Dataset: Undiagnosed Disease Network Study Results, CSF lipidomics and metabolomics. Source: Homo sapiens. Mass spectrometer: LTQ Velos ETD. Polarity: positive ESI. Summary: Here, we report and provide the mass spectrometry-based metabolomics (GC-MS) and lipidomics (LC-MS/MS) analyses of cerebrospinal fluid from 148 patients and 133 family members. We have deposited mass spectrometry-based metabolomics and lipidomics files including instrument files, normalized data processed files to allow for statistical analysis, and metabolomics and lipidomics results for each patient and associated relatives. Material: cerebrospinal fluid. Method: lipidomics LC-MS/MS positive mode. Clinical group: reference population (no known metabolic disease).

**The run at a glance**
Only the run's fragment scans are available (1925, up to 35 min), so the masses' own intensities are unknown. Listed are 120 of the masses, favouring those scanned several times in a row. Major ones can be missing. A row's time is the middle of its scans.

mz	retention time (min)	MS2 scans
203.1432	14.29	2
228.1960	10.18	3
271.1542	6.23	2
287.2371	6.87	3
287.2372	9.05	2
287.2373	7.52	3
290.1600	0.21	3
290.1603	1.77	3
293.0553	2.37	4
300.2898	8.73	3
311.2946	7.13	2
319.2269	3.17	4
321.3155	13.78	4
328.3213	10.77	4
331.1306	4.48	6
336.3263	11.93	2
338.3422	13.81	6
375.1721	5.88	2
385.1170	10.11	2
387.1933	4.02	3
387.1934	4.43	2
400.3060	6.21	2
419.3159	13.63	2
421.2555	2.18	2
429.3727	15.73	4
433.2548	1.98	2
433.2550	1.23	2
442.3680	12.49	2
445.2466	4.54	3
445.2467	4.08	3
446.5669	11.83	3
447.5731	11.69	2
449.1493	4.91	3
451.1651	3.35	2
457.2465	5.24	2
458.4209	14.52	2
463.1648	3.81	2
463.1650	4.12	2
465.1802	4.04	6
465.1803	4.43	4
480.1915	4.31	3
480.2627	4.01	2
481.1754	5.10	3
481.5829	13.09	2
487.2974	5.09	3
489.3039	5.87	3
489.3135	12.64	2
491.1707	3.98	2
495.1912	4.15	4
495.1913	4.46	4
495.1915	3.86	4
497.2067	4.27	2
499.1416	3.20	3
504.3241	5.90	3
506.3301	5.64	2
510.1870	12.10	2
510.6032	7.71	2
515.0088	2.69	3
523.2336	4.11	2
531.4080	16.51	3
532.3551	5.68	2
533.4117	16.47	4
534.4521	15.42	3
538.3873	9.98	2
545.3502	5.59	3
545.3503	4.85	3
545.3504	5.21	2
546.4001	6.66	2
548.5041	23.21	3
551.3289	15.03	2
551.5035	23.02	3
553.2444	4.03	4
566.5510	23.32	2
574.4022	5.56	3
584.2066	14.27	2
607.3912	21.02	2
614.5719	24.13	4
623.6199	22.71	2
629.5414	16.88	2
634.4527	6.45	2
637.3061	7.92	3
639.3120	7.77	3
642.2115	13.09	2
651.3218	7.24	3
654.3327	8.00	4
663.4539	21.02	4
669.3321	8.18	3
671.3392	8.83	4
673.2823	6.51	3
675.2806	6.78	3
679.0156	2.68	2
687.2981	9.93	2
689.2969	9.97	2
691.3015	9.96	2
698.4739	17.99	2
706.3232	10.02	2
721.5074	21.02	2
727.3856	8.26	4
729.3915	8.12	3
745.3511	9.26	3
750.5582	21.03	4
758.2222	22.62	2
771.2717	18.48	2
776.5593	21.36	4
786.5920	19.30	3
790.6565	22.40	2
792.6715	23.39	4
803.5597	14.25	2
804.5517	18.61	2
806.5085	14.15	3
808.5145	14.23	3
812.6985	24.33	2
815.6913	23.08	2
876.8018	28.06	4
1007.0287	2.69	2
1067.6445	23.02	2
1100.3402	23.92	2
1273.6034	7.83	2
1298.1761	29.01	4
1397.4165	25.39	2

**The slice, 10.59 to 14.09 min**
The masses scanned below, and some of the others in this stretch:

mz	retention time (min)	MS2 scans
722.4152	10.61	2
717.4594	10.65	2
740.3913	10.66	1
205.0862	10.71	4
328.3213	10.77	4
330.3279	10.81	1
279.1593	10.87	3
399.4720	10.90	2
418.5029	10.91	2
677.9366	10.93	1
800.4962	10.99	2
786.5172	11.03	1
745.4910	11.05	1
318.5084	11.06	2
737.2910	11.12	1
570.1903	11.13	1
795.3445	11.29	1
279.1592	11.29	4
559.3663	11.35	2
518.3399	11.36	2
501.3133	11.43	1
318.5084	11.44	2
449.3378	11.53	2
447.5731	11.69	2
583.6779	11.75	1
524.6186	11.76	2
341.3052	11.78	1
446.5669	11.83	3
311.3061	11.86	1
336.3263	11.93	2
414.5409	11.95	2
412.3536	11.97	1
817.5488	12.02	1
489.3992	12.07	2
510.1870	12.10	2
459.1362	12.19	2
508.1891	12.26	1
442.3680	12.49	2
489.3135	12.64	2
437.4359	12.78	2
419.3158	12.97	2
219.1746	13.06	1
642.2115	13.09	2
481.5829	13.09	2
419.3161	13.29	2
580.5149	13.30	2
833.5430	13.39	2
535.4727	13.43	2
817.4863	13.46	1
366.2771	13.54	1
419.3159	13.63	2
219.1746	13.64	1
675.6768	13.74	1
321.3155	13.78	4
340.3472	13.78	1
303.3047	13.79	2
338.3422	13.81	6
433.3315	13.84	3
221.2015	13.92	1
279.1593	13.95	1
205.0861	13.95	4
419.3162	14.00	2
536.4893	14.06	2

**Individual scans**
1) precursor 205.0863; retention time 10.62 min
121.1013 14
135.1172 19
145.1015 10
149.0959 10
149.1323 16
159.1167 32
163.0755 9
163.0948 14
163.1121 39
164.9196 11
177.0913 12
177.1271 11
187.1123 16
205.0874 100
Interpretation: Best ion formula, uncertain: C12H13O3+. A better scan would help confirm this.

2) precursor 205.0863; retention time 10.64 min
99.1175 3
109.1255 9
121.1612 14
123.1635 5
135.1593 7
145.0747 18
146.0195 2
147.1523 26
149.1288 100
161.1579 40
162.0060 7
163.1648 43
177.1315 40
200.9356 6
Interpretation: Best ion formula, uncertain: C12H13O3+. A better scan would help confirm this. Some main peaks are unassigned, so the spectrum may be mixed.

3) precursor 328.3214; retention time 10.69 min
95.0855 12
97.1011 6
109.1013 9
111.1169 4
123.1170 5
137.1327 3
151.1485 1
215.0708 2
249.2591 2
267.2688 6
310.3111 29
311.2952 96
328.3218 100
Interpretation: [M+H]+ of C20H41NO2; probably NAE 18:0, CCCCCCCCCCCCCCCCCC(=O)NCCO or a near isomer. Confidence 0.70. Class: Organonitrogen compounds.
Peak formulas, by exact mass: 95.0855 = C7H11+; 97.1011 = C7H13+; 109.1013 = C8H13+; 123.1170 = C9H15+; 267.2688 = C18H35O+ (C2H7NO lost); 310.3111 = C20H40NO+ (H2O lost); 311.2952 = C20H39O2+ (NH3 lost); 328.3218 = C20H42NO2+ (precursor)

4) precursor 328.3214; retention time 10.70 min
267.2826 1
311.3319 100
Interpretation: Composition C20H42NO2+; not identified further. A better scan would help confirm this. Some main peaks are unassigned, so the spectrum may be mixed.

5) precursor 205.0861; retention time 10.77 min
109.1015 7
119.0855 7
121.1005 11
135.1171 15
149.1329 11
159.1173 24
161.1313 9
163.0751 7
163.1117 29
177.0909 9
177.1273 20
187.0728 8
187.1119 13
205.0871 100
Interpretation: Best ion formula, uncertain: C12H13O3+. A better scan would help confirm this.

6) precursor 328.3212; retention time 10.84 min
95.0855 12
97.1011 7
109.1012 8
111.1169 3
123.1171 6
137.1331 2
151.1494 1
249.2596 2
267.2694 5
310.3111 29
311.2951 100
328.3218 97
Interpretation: [M+H]+ of C20H41NO2; probably NAE 18:0, CCCCCCCCCCCCCCCCCC(=O)NCCO or a near isomer. Confidence 0.70. Class: Organonitrogen compounds.
Peak formulas, by exact mass: 95.0855 = C7H11+; 97.1011 = C7H13+; 109.1012 = C8H13+; 123.1171 = C9H15+; 267.2694 = C18H35O+ (C2H7NO lost); 310.3111 = C20H40NO+ (H2O lost); 311.2951 = C20H39O2+ (NH3 lost); 328.3218 = C20H42NO2+ (precursor)

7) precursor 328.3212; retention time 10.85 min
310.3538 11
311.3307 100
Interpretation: Best ion formula, uncertain: C20H42NO2+. Some main peaks are unassigned, so the spectrum may be mixed.

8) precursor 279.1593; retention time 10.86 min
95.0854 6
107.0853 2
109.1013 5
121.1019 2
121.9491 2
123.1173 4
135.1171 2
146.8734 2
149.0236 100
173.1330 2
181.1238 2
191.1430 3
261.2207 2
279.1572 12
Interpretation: Tentatively Dibutyl phthalate, CCCCOC(=O)c1ccccc1C(=O)OCCCC or a related isomer (C16H22O4, [M+H]+). Confidence 0.51. Class: Benzene and substituted derivatives.
Peak formulas, by exact mass: 95.0854 = C7H11+; 109.1013 = C8H13+; 149.0236 = C8H5O3+; 279.1572 = C16H23O4+ (precursor)

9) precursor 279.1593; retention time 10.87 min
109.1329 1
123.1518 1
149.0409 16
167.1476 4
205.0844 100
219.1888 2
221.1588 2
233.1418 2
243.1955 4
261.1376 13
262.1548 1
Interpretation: Composition C16H23O4+; not identified further. A better scan would help confirm this.

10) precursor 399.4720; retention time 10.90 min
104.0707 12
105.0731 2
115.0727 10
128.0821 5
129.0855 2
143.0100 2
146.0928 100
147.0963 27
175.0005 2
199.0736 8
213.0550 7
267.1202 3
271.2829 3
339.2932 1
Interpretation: Small ions: 146.0928 C5H12N3O2+, 104.0707 C4H10NO2+.

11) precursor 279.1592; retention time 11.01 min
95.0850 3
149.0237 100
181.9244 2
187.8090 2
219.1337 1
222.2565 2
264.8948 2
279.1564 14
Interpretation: Tentatively Dibutyl phthalate, CCCCOC(=O)c1ccccc1C(=O)OCCCC or a related isomer (C16H22O4, [M+H]+). Confidence 0.52. Class: Benzene and substituted derivatives.
Peak formulas, by exact mass: 149.0237 = C8H5O3+; 279.1564 = C16H23O4+ (precursor)

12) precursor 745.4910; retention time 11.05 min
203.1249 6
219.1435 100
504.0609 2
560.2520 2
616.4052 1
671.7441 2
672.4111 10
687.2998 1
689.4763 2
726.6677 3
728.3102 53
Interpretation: Best ion formula, uncertain: C44H65N4O6+. Another ion of the same compound would help confirm this.

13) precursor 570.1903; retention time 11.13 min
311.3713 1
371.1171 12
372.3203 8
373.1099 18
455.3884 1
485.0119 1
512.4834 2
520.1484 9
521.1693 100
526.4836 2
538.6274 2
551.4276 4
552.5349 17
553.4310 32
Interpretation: Best ion formula, uncertain: C28H32N3O8S+. A better scan would help confirm this.

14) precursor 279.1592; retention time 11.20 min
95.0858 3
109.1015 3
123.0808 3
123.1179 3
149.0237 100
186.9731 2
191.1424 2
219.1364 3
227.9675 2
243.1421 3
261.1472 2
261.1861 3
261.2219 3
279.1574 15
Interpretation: Tentatively Dibutyl phthalate, CCCCOC(=O)c1ccccc1C(=O)OCCCC or a related isomer (C16H22O4, [M+H]+). Confidence 0.51. Class: Benzene and substituted derivatives.
Peak formulas, by exact mass: 149.0237 = C8H5O3+; 279.1574 = C16H23O4+ (precursor)

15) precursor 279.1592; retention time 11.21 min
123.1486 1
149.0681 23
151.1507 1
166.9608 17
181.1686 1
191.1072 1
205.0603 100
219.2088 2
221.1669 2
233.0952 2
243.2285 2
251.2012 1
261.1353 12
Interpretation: Composition C16H23O4+; not identified further. A better scan would help confirm this. Some main peaks are unassigned, so the spectrum may be mixed.

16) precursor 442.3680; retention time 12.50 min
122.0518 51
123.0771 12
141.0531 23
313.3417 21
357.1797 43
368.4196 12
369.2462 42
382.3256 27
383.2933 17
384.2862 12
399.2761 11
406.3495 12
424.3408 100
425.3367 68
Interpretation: Best ion formula, uncertain: C29H48NO2+. Some main peaks are unassigned, so the spectrum may be mixed.

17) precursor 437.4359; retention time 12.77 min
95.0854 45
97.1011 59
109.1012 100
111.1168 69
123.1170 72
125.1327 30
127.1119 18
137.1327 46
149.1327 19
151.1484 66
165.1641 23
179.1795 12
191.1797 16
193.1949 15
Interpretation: Composition C29H57O2+; not identified further. Confidence 0.96.
Peak formulas, by exact mass: 95.0854 = C7H11+; 97.1011 = C7H13+; 109.1012 = C8H13+; 111.1168 = C8H15+; 123.1170 = C9H15+; 125.1327 = C9H17+; 127.1119 = C8H15O+; 137.1327 = C10H17+; 149.1327 = C11H17+; 151.1484 = C11H19+; 165.1641 = C12H21+; 179.1795 = C13H23+; 191.1797 = C14H23+; 193.1949 = C14H25+

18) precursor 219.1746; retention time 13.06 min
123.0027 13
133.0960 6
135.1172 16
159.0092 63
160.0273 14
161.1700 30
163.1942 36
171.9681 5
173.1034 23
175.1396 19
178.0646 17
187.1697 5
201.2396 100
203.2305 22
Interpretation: Small ions: 135.1172 C10H15+.

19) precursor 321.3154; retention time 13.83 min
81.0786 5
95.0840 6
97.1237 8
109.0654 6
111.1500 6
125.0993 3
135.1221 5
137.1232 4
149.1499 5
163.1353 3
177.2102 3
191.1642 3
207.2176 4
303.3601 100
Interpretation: Composition C22H41O+; not identified further. A better scan would help confirm this. Some main peaks are unassigned, so the spectrum may be mixed.

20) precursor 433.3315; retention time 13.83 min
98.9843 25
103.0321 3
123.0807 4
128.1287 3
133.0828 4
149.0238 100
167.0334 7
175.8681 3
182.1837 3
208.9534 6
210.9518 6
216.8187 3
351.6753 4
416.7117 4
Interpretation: Best ion formula, uncertain: C27H45O4+. Confidence 0.58.
Peak formulas, by exact mass: 123.0807 = C8H11O+; 149.0238 = C8H5O3+; 167.0334 = C8H7O4+
Candidates for C27H44O4 [M+H]+, with the chance of each: 2-O-decyl 1-O-nonyl benzene-1,2-dicarboxylate, CCCCCCCCCCOC(=O)c1ccccc1C(=O)OCCCCCCCCC 0.16; something else 0.84

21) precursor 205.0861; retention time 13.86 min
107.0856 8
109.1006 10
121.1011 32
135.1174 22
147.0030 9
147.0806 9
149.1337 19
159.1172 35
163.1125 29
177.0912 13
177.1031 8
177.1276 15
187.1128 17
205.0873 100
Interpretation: Composition C12H13O3+; not identified further. A better scan would help confirm this.

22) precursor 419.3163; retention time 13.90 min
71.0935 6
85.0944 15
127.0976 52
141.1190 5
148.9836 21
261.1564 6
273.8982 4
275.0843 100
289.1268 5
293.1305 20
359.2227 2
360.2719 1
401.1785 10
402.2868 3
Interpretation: Best ion formula, uncertain: C26H43O4+. A better scan would help confirm this. Some main peaks are unassigned, so the spectrum may be mixed.

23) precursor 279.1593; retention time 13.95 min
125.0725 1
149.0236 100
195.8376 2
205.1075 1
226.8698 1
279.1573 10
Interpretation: C16H23O4+; most likely C16H22O4 as [M+H]+. No structure assigned. Confidence 0.78. Class: Benzene and substituted derivatives.
Peak formulas, by exact mass: 149.0236 = C8H5O3+; 279.1573 = C16H23O4+ (precursor)
Candidates for C16H22O4 [M+H]+, with the chance of each: Dibutyl phthalate, CCCCOC(=O)c1ccccc1C(=O)OCCCC 0.30; Octyl hydrogen phthalate, CCCCCCCCOC(=O)c1ccccc1C(=O)O 0.07; Diisobutyl phthalate, CC(C)COC(=O)c1ccccc1C(=O)OCC(C)C 0.07; something else 0.56

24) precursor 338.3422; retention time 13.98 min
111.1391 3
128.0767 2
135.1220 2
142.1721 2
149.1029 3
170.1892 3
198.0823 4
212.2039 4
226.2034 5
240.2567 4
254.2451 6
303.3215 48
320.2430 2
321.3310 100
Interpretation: Composition C22H44NO+; not identified further. A better scan would help confirm this. Some main peaks are unassigned, so the spectrum may be mixed.

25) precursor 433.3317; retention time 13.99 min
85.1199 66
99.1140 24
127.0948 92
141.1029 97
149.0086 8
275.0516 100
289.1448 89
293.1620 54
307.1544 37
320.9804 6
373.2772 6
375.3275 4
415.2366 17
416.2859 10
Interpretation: Best ion formula, uncertain: C27H45O4+. A better scan would help confirm this. Some main peaks are unassigned, so the spectrum may be mixed.

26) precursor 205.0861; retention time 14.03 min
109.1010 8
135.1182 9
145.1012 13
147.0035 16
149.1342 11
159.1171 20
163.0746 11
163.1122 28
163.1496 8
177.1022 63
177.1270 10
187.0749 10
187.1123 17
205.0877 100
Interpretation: Composition C12H13O3+; not identified further. A better scan would help confirm this.

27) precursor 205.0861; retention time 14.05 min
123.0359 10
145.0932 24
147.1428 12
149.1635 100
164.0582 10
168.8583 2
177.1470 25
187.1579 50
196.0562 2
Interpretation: Composition C12H13O3+; not identified further. A better scan would help confirm this. Some main peaks are unassigned, so the spectrum may be mixed.

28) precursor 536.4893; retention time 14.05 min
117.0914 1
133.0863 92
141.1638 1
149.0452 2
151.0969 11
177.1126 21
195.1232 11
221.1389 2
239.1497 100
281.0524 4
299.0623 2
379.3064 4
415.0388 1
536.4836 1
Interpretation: Small ions: 151.0969 C6H15O4+, 133.0863 C6H13O3+.

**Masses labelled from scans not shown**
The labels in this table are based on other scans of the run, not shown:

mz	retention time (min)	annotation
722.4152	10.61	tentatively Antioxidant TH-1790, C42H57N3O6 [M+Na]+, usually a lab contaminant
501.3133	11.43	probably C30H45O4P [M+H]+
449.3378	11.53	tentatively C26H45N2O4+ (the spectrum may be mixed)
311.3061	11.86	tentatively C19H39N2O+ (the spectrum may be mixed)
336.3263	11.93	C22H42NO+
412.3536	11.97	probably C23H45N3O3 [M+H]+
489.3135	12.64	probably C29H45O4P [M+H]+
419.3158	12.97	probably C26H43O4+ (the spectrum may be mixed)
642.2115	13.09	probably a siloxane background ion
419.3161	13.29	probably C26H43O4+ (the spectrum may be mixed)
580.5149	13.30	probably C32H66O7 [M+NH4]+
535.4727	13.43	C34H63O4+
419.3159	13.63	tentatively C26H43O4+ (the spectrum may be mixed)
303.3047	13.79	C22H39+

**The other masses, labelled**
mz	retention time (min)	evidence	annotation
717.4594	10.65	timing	probably [M+NH4]+ of the molecule that gives 722.4152 (tentatively Antioxidant TH-1790), usually a lab contaminant
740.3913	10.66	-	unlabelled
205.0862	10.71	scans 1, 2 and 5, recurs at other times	tentatively C12H13O3+ (perhaps background, or a peak's tail)
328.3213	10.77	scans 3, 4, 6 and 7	likely NAE 18:0 or an isomer, C20H41NO2 [M+H]+
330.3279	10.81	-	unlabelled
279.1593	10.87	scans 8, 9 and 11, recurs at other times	tentatively Dibutyl phthalate or an isomer, C16H22O4 [M+H]+, usually a lab contaminant (perhaps background, or a peak's tail)
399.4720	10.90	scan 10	unlabelled
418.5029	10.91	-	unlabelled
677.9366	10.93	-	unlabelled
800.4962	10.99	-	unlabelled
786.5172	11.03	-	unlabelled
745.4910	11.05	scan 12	tentatively C44H65N4O6+
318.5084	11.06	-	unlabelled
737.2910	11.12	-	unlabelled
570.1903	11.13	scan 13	tentatively C28H32N3O8S+
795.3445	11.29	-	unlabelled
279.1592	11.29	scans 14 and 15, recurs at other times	tentatively Dibutyl phthalate or an isomer, C16H22O4 [M+H]+, usually a lab contaminant (perhaps background, or a peak's tail)
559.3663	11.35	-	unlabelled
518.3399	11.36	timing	probably [M+NH4]+ of the molecule that gives 501.3133 (C30H45O4P)
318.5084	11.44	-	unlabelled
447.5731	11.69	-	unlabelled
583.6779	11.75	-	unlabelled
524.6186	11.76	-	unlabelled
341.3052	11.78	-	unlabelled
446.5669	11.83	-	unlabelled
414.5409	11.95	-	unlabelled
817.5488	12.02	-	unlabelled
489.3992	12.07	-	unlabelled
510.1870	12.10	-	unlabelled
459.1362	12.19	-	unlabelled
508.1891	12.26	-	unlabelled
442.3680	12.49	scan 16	tentatively C29H48NO2+ (the spectrum may be mixed)
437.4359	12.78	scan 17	C29H57O2+
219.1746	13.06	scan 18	unlabelled
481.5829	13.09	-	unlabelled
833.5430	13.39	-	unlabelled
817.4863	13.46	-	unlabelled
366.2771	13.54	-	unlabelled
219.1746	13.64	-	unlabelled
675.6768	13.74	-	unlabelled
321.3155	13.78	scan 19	probably C22H41O+ (the spectrum may be mixed)
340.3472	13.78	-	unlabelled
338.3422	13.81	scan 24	probably C22H44NO+ (the spectrum may be mixed)
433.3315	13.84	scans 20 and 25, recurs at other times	tentatively C27H45O4+ (perhaps background, or a peak's tail)
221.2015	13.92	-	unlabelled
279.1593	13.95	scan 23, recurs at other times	probably C16H22O4 [M+H]+ (perhaps background, or a peak's tail)
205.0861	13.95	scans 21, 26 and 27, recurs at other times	probably C12H13O3+ (perhaps background, or a peak's tail)
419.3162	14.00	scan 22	tentatively C26H43O4+ (the spectrum may be mixed)
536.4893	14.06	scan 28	unlabelled

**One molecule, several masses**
- At 10.61 min, 2 masses probably come from one molecule, tentatively Antioxidant TH-1790 (C42H57N3O6), usually a lab contaminant: 722.4152 [M+Na]+ and 717.4594 [M+NH4]+.
- At 11.43 min, 2 masses probably come from one molecule, C30H45O4P: 501.3133 [M+H]+ and 518.3399 [M+NH4]+.